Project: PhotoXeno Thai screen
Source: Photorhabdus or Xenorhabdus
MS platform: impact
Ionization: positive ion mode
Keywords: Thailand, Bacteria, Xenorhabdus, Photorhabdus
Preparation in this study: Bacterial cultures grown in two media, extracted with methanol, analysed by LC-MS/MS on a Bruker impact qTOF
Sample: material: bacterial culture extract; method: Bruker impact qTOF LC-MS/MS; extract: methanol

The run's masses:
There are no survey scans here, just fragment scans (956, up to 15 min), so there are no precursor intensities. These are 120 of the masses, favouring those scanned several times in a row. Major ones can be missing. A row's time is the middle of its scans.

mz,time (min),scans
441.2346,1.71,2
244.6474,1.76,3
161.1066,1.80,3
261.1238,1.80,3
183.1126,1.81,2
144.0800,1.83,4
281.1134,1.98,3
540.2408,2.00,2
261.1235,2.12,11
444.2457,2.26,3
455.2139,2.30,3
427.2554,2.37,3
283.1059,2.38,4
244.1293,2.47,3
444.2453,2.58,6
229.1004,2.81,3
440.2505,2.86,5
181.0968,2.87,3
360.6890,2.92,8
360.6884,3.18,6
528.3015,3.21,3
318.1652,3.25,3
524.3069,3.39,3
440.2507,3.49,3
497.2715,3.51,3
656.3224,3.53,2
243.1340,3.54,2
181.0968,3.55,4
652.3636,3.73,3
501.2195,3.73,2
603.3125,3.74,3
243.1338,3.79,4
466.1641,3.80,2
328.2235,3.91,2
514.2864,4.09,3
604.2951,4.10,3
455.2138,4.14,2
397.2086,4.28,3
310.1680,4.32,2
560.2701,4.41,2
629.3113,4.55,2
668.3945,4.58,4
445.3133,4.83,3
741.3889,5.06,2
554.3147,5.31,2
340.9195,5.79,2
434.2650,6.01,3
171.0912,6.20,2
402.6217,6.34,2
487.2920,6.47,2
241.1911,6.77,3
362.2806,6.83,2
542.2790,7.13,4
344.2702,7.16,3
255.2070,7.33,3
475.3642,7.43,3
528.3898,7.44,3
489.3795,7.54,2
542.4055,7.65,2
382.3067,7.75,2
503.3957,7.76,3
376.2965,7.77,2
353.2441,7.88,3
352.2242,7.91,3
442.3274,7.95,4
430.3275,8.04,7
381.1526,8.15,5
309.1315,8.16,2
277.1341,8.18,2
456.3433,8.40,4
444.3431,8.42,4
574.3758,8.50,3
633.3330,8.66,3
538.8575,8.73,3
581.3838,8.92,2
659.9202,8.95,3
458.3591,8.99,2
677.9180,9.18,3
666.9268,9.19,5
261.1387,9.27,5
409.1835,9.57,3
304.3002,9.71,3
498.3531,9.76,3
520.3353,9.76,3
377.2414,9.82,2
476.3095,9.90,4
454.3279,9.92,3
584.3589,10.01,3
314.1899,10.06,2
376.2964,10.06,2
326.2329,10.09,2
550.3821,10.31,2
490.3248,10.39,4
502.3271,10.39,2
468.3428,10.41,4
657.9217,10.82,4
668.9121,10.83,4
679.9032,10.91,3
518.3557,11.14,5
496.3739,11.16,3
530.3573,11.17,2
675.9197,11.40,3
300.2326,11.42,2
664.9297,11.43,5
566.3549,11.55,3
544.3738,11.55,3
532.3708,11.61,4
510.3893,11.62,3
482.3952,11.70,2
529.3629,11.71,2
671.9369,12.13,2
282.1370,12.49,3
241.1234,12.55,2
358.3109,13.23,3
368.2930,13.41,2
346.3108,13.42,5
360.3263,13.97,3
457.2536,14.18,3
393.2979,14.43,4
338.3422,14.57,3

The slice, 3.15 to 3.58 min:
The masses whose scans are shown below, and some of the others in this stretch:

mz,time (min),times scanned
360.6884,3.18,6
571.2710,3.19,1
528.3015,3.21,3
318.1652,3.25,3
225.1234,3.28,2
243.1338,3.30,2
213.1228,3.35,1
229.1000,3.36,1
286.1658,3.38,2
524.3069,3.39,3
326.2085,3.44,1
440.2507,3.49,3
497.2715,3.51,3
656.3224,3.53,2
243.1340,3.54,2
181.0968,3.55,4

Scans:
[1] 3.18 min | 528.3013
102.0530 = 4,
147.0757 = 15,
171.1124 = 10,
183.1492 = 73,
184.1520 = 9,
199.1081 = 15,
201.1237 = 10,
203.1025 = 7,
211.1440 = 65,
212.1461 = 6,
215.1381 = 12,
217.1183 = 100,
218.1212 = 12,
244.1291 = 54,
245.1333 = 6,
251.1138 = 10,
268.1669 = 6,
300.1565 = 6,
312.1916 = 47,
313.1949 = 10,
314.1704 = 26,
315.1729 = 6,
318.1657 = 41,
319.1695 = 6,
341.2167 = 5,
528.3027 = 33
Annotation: Likely formula C24H41N5O8 ([M+H]+, ion C24H42N5O8+). Confidence 0.95. Class: Polypeptides.
Ranked candidates for C24H41N5O8 [M+H]+: CCC(C)C(NC(=O)C1CCCN1)C(=O)NC(C(=O)N1CCCC1C(=O)NC(C(=O)O)C(C)O)C(C)O (in silico) (0.08); CC(C)CC(NC(=O)C1CCCN1)C(=O)NC(C(=O)N1CCCC1C(=O)NC(C(=O)O)C(C)O)C(C)O (in silico) (0.05); none of these (0.87)
Assigned peaks: 147.0757 C5H11N2O3+; 171.1124 C8H15N2O2+; 183.1492 C10H19N2O+; 199.1081 C12H13N3+•; 203.1025 C8H15N2O4+; 211.1440 C11H19N2O2+; 215.1381 C10H19N2O3+; 217.1183 C9H17N2O4+; 268.1669 C18H22NO+; 528.3027 precursor

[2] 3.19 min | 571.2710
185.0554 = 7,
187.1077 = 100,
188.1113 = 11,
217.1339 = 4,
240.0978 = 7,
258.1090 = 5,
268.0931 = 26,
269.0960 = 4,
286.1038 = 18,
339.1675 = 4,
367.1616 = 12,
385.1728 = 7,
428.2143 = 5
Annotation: Likely formula C24H38N6O10 ([M+H]+, ion C24H39N6O10+). Confidence 0.81.
Assigned peaks: 187.1077 C8H15N2O3+; 367.1616 C21H23N2O4+; 385.1728 C21H25N2O5+; 428.2143 C23H30N3O5+

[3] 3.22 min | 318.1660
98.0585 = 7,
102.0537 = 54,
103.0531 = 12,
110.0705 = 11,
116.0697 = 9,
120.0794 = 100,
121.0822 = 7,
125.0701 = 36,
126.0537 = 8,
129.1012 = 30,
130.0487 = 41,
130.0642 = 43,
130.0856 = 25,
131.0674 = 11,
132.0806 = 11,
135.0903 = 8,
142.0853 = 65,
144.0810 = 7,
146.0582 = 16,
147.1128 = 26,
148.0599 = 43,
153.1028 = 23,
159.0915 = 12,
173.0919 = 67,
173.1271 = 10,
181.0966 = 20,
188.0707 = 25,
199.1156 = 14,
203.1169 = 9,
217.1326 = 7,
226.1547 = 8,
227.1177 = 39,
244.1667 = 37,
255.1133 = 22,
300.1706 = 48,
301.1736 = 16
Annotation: Best ion formula, uncertain: C13H24N3O6+. Confidence 0.52.
Assigned peaks: 98.0585 C5H8NO+; 102.0537 C4H8NO2+; 103.0531 C8H7+; 110.0705 C5H8N3+; 116.0697 C5H10NO2+; 120.0794 C8H10N+; 125.0701 C6H9N2O+; 126.0537 C6H8NO2+; 130.0487 C5H8NO3+; 130.0642 C9H8N+; 130.0856 C6H12NO2+; 132.0806 C9H10N+; 135.0903 C8H11N2+; 142.0853 C7H12NO2+; 144.0810 C10H10N+; 146.0582 C9H8NO+; 147.1128 C6H15N2O2+; 148.0599 C5H10NO4+; 159.0915 C10H11N2+; 173.0919 C7H13N2O3+; 173.1271 C8H17N2O2+; 181.0966 C9H13N2O2+; 188.0707 C11H10NO2+; 203.1169 C12H15N2O+; 226.1547 C11H20N3O2+ loss of C2H4O4

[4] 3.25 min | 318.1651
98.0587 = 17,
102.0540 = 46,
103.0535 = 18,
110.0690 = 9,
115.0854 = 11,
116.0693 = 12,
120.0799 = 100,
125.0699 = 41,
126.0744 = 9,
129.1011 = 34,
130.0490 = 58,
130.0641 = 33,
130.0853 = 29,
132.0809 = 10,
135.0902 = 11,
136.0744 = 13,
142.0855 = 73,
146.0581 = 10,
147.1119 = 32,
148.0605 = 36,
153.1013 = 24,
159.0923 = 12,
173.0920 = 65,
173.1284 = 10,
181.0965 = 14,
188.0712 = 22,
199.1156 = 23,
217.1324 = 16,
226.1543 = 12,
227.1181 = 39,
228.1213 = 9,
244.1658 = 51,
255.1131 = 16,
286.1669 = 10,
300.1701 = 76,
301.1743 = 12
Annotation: Best ion formula, uncertain: C13H24N3O6+. Confidence 0.52.
Assigned peaks: 98.0587 C5H8NO+; 102.0540 C4H8NO2+; 103.0535 C8H7+; 115.0854 C5H11N2O+; 116.0693 C5H10NO2+; 120.0799 C8H10N+; 125.0699 C6H9N2O+; 130.0490 C5H8NO3+; 130.0641 C9H8N+; 130.0853 C6H12NO2+; 132.0809 C9H10N+; 135.0902 C8H11N2+; 136.0744 C8H10NO+; 142.0855 C7H12NO2+; 146.0581 C9H8NO+; 147.1119 C6H15N2O2+; 148.0605 C5H10NO4+; 153.1013 C8H13N2O+; 173.0920 C7H13N2O3+; 173.1284 C8H17N2O2+; 181.0965 C9H13N2O2+; 226.1543 C11H20N3O2+ loss of C2H4O4

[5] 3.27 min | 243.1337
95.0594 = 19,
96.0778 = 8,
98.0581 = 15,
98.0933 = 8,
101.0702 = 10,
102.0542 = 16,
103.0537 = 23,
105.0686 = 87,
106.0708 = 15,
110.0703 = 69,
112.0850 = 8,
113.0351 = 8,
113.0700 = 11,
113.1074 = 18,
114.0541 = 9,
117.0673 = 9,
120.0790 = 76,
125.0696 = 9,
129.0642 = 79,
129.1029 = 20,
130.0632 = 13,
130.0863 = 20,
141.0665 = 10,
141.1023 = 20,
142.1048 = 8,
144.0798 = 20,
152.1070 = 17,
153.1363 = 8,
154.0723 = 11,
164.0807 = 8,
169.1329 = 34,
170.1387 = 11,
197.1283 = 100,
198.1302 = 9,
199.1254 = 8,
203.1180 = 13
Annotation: Likely formula C11H18N2O4 ([M+H]+, ion C11H19N2O4+). Confidence 0.94.
Assigned peaks: 95.0594 C5H7N2+; 101.0702 C4H9N2O+; 102.0542 C4H8NO2+; 103.0537 C8H7+; 105.0686 C8H9+; 113.0700 C5H9N2O+; 113.1074 C6H13N2+; 114.0541 C5H8NO2+; 120.0790 C8H10N+; 125.0696 C6H9N2O+; 129.0642 C5H9N2O2+; 130.0632 C9H8N+; 130.0863 C6H12NO2+; 141.1023 C7H13N2O+; 144.0798 C10H10N+; 152.1070 C9H14NO+ loss of C2H5NO3; 154.0723 C7H10N2O2+•; 169.1329 C9H17N2O+ loss of C2H2O3; 197.1283 C10H17N2O2+ loss of CH2O2

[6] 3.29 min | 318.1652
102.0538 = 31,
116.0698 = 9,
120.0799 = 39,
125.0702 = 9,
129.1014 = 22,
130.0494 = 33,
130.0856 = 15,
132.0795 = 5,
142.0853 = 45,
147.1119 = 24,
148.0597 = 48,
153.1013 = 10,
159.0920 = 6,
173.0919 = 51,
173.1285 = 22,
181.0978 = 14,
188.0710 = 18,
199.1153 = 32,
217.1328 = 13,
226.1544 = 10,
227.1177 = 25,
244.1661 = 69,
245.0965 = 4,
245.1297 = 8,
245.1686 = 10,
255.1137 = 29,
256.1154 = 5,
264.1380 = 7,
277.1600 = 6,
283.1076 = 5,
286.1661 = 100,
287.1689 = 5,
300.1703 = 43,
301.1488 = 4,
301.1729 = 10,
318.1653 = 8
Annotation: Best ion formula, uncertain: C13H24N3O6+. The call may need more than this one scan.

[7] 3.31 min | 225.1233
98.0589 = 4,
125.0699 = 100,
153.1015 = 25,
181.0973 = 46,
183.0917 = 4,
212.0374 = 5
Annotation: Composition C11H17N2O3+; not identified further. Confidence 0.99.
Assigned peaks: 98.0589 C5H8NO+; 125.0699 C6H9N2O+; 153.1015 C8H13N2O+ loss of C3H4O2

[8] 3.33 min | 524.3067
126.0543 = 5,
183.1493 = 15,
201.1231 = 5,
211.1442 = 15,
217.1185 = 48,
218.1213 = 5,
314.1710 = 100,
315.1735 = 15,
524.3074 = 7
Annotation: Likely formula C25H41N5O7 ([M+H]+, ion C25H42N5O7+). Confidence 0.97. Class: Polypeptides.
Ranked candidates for C25H41N5O7 [M+H]+: CCC(C)C(NC(=O)C1CCCN1)C(=O)N1CCCC1C(=O)N1CCCC1C(=O)NC(C(=O)O)C(C)O (in silico) (0.16); CC(C)CC(NC(=O)C1CCCN1)C(=O)N1CCCC1C(=O)N1CCCC1C(=O)NC(C(=O)O)C(C)O (in silico) (0.08); none of these (0.76)
Assigned peaks: 126.0543 C6H8NO2+; 201.1231 C9H17N2O3+; 211.1442 C11H19N2O2+; 217.1185 C12H15N3O+•; 524.3074 precursor

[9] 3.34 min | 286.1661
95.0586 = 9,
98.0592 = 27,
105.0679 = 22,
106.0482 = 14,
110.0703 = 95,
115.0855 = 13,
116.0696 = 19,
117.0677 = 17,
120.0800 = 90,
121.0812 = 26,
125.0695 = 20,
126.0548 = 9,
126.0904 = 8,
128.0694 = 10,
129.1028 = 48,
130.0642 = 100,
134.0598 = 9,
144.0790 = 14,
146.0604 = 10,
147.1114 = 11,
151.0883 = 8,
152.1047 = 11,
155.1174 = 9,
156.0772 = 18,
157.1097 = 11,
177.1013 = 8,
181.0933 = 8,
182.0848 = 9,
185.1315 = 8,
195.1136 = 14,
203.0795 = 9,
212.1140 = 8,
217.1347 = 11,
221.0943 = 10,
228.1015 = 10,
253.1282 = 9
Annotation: Best ion formula, uncertain: C15H20N5O+. Confidence 0.53.
Assigned peaks: 95.0586 C5H7N2+; 98.0592 C5H8NO+; 110.0703 C5H8N3+; 115.0855 C5H11N2O+; 120.0800 C8H10N+; 125.0695 C6H9N2O+; 126.0904 C7H12NO+; 130.0642 C9H8N+; 134.0598 C8H8NO+; 144.0790 C10H10N+; 152.1047 C7H12N4+•; 155.1174 C8H15N2O+; 177.1013 C10H13N2O+; 221.0943 C14H11N3+•

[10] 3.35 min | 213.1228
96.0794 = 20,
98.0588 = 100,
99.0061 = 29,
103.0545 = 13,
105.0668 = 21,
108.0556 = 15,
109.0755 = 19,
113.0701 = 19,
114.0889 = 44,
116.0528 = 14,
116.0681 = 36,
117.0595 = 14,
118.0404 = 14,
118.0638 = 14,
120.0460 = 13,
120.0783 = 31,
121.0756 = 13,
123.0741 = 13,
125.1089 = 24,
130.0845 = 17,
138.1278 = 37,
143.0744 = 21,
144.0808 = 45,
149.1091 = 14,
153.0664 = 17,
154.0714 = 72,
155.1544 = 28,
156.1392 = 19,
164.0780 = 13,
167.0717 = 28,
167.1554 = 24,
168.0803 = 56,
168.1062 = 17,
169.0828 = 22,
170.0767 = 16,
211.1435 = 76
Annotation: Best ion formula, uncertain: C10H17N2O3+. The call may need more than this one scan. Some main peaks are unassigned, so the spectrum may be mixed.

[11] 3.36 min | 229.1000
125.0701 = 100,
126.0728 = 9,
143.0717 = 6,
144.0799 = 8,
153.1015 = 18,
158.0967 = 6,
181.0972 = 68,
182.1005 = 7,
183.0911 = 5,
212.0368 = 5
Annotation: [M+H]+ of C10H16N2O2S; a weak lead is cyclo(methionylpropyl), CSCCC1NC(=O)C2CCCN2C1=O or something close to it. Confidence 0.56.
Assigned peaks: 125.0701 C6H9N2O+; 144.0799 C10H10N+; 153.1015 C8H13N2O+ loss of C2H4OS; 181.0972 C9H13N2O2+ loss of CH4S

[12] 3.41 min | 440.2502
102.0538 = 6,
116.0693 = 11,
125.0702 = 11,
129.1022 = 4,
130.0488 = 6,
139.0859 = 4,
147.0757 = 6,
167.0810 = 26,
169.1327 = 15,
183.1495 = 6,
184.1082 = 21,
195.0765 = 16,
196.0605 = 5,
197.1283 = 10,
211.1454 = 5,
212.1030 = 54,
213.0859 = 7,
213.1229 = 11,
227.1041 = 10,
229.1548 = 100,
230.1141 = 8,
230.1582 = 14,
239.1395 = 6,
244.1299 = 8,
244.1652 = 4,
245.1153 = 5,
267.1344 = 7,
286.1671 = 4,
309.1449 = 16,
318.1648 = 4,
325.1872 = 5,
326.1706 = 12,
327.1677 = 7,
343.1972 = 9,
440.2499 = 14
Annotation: Likely formula C20H33N5O6 ([M+H]+, ion C20H34N5O6+). Confidence 0.99.
Assigned peaks: 102.0538 C4H8NO2+; 116.0693 C5H10NO2+; 125.0702 C6H9N2O+; 130.0488 C5H8NO3+; 139.0859 C7H11N2O+; 147.0757 C5H11N2O3+; 167.0810 C8H11N2O2+; 169.1327 C9H17N2O+; 195.0765 C9H11N2O3+; 197.1283 C10H17N2O2+; 211.1454 C16H19+; 213.0859 C9H13N2O4+; 213.1229 C10H17N2O3+; 227.1041 C15H15O2+; 229.1548 C14H19N3+•; 245.1153 C15H17O3+; 309.1449 C18H19N3O2+•; 318.1648 C13H24N3O6+; 327.1677 C19H23N2O3+; 440.2499 precursor

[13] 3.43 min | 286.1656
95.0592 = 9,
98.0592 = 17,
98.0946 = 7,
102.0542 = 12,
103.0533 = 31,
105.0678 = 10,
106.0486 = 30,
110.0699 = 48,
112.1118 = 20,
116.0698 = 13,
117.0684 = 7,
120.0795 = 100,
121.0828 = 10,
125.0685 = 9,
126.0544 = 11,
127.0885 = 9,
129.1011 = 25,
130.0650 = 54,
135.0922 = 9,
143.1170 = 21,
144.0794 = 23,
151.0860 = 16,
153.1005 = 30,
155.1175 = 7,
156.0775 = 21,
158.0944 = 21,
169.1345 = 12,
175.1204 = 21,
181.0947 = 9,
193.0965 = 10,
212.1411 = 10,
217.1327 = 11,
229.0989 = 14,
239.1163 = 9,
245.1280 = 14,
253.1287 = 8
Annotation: Low-mass fragments fit 155.1175 C8H15N2O+, 120.0795 C8H10N+, 116.0698 C5H10NO2+, 112.1118 C7H14N+, 106.0486 C3H8NO3+, 102.0542 C4H8NO2+, 98.0946 C6H12N+, 95.0592 C5H7N2+. Commonly read as 120.0795 (phenylalanine immonium), though other structures fit. No confident formula. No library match.

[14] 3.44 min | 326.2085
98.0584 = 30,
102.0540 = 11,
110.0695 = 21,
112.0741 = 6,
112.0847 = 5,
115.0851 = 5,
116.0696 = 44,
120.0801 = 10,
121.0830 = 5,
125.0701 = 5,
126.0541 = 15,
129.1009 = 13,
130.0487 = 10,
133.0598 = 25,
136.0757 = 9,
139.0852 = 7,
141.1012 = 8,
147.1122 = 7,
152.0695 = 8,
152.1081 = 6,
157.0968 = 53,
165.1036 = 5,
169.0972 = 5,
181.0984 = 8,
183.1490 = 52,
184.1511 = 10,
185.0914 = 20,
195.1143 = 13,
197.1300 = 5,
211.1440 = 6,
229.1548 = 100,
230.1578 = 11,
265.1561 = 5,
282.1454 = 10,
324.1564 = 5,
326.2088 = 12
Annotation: Best ion formula, uncertain: C16H28N3O4+. The call may need more than this one scan. Confidence 0.56.
Assigned peaks: 98.0584 C5H8NO+; 102.0540 C4H8NO2+; 110.0695 C5H8N3+; 115.0851 C5H11N2O+; 116.0696 C5H10NO2+; 120.0801 C8H10N+; 125.0701 C6H9N2O+; 126.0541 C6H8NO2+; 130.0487 C5H8NO3+; 133.0598 C4H9N2O3+; 136.0757 C8H10NO+; 139.0852 C7H11N2O+; 141.1012 C7H13N2O+; 147.1122 C6H15N2O2+; 152.0695 C8H10NO2+; 157.0968 C7H13N2O2+; 169.0972 C8H13N2O2+; 183.1490 C10H19N2O+; 185.0914 C8H13N2O3+; 195.1143 C15H15+; 197.1300 C15H17+; 211.1440 C11H19N2O2+; 229.1548 C14H19N3+•; 326.2088 precursor

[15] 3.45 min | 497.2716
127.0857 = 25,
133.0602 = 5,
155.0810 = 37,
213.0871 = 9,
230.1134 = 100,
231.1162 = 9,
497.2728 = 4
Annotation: [M+H]+ of C22H36N6O7; a weak lead is CCC(C)C(NC(=O)C1CCCN1C(=O)CN)C(=O)N1CCCC1C(=O)NC(CC(N)=O)C(=O)O or something close to it. Confidence 0.52.
Assigned peaks: 127.0857 C6H11N2O+; 133.0602 C4H9N2O3+; 155.0810 C7H11N2O2+; 213.0871 C10H9N6+; 497.2728 precursor

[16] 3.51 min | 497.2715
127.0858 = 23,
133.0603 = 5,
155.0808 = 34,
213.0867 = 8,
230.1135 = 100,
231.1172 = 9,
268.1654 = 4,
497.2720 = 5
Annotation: [M+H]+ of C22H36N6O7; a weak lead is CCC(C)C(NC(=O)C1CCCN1C(=O)CN)C(=O)N1CCCC1C(=O)NC(CC(N)=O)C(=O)O or something close to it. Confidence 0.52. Class: Polypeptides.
Assigned peaks: 127.0858 C6H11N2O+; 133.0603 C4H9N2O3+; 155.0808 C7H11N2O2+; 497.2720 precursor

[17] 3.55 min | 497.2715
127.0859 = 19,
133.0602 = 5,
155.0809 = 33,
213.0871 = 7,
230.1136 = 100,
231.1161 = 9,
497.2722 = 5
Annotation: [M+H]+ of C22H36N6O7; a weak lead is CCC(C)C(NC(=O)C1CCCN1C(=O)CN)C(=O)N1CCCC1C(=O)NC(CC(N)=O)C(=O)O or something close to it. Confidence 0.52. Class: Polypeptides.
Assigned peaks: 127.0859 C6H11N2O+; 133.0602 C4H9N2O3+; 155.0809 C7H11N2O2+; 213.0871 C10H9N6+; 497.2722 precursor

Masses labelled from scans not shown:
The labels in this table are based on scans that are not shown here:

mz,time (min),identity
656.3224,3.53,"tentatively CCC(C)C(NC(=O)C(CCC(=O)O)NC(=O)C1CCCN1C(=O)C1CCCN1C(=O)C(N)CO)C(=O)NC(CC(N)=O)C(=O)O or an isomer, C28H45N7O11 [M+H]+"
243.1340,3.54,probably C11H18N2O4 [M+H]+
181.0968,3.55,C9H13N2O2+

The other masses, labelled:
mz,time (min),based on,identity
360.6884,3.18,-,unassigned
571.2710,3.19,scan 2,probably C24H38N6O10 [M+H]+
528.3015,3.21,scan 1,probably C24H41N5O8 [M+H]+
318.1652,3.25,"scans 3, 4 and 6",tentatively C13H24N3O6+
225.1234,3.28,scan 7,C11H17N2O3+
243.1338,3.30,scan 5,probably C11H18N2O4 [M+H]+
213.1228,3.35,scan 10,tentatively C10H17N2O3+ (the spectrum may be mixed)
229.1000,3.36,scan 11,"tentatively cyclo(methionylpropyl) or an isomer, C10H16N2O2S [M+H]+"
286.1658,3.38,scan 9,tentatively C15H20N5O+
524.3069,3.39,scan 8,probably C25H41N5O7 [M+H]+
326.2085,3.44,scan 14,tentatively C16H28N3O4+
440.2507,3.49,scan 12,probably C20H33N5O6 [M+H]+
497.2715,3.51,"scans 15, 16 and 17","tentatively CCC(C)C(NC(=O)C1CCCN1C(=O)CN)C(=O)N1CCCC1C(=O)NC(CC(N)=O)C(=O)O or an isomer, C22H36N6O7 [M+H]+"